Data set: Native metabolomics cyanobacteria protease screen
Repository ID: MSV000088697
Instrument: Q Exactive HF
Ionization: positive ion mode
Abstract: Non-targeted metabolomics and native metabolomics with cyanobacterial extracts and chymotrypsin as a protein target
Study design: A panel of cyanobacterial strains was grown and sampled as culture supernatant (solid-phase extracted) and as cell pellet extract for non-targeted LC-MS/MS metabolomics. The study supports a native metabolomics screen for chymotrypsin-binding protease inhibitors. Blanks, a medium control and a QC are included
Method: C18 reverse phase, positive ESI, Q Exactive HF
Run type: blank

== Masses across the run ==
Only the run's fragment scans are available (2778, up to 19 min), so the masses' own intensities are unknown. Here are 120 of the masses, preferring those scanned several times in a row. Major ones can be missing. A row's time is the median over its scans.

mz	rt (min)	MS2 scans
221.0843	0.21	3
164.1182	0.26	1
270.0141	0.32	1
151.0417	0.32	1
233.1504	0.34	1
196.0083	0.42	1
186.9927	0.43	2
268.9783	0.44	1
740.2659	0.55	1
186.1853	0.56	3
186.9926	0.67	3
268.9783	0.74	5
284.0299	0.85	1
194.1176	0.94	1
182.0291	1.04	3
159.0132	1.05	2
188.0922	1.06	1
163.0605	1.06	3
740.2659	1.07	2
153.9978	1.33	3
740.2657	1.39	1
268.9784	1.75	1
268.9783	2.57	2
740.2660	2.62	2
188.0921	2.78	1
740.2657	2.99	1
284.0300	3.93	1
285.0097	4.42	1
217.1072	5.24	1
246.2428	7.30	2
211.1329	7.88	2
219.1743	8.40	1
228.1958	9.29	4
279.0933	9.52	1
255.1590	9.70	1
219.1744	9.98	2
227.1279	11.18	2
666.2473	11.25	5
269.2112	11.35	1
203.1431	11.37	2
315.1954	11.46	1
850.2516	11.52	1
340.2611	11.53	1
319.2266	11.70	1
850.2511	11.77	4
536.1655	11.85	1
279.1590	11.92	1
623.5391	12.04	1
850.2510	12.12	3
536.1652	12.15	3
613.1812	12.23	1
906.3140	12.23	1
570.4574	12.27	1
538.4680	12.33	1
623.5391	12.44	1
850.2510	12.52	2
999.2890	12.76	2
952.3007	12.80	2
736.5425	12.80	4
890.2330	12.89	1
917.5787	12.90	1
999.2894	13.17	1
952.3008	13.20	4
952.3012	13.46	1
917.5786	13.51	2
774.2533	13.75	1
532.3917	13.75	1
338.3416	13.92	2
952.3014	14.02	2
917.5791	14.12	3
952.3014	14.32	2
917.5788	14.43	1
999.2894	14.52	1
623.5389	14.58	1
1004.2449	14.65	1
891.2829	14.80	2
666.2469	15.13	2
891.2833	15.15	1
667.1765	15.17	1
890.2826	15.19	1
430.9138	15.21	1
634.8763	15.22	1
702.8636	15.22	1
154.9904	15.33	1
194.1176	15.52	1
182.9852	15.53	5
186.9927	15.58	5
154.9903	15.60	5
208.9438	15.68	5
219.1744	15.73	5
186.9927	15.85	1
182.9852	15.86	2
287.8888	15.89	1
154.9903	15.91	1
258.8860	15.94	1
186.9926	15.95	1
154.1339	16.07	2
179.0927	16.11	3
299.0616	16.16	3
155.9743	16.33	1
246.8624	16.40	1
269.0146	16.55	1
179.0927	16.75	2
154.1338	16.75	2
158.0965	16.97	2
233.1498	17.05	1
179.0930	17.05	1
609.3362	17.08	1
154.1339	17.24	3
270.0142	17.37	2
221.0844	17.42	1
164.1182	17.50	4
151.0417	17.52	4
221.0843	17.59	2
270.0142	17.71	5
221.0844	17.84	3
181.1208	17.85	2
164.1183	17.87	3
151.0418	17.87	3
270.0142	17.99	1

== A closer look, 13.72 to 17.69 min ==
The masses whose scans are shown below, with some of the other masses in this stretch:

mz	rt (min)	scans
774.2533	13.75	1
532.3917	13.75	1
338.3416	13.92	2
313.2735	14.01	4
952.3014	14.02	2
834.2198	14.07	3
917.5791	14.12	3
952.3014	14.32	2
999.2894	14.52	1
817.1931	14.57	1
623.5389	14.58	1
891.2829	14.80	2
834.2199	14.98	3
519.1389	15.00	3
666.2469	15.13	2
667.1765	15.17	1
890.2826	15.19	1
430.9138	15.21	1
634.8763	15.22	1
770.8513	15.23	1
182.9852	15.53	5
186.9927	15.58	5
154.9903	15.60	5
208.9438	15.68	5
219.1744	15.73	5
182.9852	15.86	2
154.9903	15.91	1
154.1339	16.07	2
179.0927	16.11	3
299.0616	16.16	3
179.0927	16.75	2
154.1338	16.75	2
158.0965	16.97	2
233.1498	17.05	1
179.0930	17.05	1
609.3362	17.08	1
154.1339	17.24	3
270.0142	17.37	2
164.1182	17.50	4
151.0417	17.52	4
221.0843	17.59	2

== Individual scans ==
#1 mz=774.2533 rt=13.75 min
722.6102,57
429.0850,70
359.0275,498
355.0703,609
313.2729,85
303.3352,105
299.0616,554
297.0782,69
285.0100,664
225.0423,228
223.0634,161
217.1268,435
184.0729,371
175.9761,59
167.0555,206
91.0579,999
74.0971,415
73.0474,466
Reads as siloxane background ion. (p = 0.95)

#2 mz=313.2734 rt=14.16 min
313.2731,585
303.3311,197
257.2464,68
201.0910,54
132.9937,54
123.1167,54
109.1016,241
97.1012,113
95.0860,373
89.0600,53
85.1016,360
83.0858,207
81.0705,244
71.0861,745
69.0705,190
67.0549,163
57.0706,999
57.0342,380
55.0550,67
Composition C19H37O3+; not identified further. (p = 1.00).
Peaks:
  55.0550 = C4H7+
  57.0342 = C3H5O+
  57.0706 = C4H9+
  67.0549 = C5H7+
  69.0705 = C5H9+
  71.0861 = C5H11+
  81.0705 = C6H9+
  83.0858 = C6H11+
  85.1016 = C6H13+
  95.0860 = C7H11+
  97.1012 = C7H13+
  109.1016 = C8H13+
  123.1167 = C9H15+
  313.2731 = C19H37O3+ (precursor)

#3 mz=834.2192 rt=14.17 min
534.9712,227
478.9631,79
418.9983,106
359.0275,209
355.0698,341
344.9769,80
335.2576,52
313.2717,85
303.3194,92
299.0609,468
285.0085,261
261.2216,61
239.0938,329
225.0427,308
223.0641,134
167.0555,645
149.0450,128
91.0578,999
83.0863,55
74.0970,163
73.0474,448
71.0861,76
Reads as siloxane background ion. (p = 0.95)

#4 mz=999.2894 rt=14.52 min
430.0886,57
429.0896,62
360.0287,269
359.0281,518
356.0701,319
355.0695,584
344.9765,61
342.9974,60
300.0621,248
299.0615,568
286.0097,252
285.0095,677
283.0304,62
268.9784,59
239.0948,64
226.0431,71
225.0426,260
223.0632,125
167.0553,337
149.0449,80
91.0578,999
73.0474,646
Reads as siloxane background ion. (p = 0.95)

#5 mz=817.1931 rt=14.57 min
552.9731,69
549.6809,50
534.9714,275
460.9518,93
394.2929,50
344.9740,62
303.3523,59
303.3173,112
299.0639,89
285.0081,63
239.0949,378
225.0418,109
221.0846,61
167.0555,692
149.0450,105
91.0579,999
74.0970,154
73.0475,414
Reads as siloxane background ion. (p = 0.95)

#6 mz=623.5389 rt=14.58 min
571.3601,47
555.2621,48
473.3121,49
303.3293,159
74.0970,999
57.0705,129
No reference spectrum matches. No confident formula. Small ions: 74.0970 C4H12N+, 57.0705 C4H9+.

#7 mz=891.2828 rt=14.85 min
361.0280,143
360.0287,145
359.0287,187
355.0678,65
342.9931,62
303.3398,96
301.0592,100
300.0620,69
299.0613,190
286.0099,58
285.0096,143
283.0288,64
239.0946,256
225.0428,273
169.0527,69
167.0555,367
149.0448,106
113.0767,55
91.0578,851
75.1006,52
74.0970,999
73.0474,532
Reads as siloxane background ion. (p = 0.95)

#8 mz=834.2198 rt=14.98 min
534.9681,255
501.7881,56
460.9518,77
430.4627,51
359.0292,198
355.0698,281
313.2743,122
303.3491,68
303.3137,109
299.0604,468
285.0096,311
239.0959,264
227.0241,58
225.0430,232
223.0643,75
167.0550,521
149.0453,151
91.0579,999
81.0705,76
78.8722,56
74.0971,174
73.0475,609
Reads as siloxane background ion. (p = 0.95)

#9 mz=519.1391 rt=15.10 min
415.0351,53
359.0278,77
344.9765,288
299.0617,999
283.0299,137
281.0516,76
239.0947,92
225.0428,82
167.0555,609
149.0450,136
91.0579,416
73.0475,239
Reads as siloxane background ion. (p = 0.95)

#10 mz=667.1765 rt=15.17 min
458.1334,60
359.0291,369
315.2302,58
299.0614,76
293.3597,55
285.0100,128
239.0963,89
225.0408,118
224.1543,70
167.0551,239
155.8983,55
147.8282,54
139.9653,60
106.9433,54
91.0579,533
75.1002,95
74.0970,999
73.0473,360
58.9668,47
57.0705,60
Reads as siloxane background ion. (p = 0.95)

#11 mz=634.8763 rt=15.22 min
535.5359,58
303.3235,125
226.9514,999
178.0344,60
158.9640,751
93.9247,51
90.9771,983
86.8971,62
Reads as salt cluster ion. (p = 0.80)

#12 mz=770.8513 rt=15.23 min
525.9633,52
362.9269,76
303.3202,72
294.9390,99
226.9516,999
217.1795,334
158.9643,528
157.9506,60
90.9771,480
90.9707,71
Reads as salt cluster ion. (p = 0.84)

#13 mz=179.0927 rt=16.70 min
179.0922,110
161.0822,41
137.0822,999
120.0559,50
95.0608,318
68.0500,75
Composition C8H11N4O+; not identified further. (p = 1.00).
Peaks:
  68.0500 = C4H6N+
  95.0608 = C5H7N2+ loss of C3H4N2O
  120.0559 = C6H6N3+ loss of C2H5NO
  137.0822 = C6H9N4+ loss of C2H2O
  161.0822 = C8H9N4+ loss of H2O
  179.0922 = C8H11N4O+ (precursor)

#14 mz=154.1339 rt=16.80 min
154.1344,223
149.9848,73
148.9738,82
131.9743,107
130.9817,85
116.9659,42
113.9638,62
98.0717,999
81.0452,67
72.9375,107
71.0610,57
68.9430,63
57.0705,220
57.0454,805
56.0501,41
C8H16N3+; most likely C8H15N3 as [M+H]+. No structure assigned. (p = 0.91).
Peaks:
  56.0501 = C3H6N+ loss of C5H10N2
  57.0454 = C2H5N2+ loss of C6H11N
  57.0705 = C4H9+ loss of C4H7N3
  71.0610 = C3H7N2+ loss of C5H9N
  81.0452 = C4H5N2+ loss of C4H11N
  98.0717 = C4H8N3+ loss of C4H8
  154.1344 = C8H16N3+ (precursor)

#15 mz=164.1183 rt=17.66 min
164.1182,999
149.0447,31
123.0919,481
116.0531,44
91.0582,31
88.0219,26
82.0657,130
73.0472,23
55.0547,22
Composition C9H14N3+; not identified further. (p = 1.00).
Peaks:
  55.0547 = C4H7+
  82.0657 = C5H8N+ loss of C4H6N2
  123.0919 = C7H11N2+ loss of C2H3N
  164.1182 = C9H14N3+ (precursor)

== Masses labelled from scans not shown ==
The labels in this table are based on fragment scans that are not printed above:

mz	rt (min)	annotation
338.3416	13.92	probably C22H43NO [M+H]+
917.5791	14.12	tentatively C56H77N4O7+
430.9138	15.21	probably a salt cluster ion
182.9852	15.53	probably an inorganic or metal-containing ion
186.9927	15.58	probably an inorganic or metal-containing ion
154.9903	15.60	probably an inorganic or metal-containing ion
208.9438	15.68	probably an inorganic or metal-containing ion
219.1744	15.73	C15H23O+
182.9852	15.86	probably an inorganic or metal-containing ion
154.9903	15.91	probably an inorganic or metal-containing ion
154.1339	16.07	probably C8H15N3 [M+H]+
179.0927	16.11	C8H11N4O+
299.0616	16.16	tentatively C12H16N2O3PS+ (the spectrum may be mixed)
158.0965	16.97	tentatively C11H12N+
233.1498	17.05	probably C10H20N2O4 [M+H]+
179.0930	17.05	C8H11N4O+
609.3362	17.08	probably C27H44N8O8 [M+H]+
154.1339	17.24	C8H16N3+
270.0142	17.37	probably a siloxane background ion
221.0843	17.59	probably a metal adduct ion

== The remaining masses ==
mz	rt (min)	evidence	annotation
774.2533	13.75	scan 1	probably a siloxane background ion
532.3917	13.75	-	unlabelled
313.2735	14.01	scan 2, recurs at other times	C19H37O3+ (perhaps background, or a peak's tail)
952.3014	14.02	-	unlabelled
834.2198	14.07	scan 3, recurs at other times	probably a siloxane background ion (perhaps background, or a peak's tail)
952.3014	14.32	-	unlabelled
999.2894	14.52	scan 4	probably a siloxane background ion
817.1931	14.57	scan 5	probably a siloxane background ion
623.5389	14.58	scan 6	unlabelled
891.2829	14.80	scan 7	probably a siloxane background ion
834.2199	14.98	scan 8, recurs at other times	probably a siloxane background ion (perhaps background, or a peak's tail)
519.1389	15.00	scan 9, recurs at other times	probably a siloxane background ion (perhaps background, or a peak's tail)
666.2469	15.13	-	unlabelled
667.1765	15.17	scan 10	probably a siloxane background ion
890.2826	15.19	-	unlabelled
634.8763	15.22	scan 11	probably a salt cluster ion
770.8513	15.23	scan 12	probably a salt cluster ion
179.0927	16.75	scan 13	C8H11N4O+
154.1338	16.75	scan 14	probably C8H15N3 [M+H]+
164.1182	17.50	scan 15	C9H14N3+
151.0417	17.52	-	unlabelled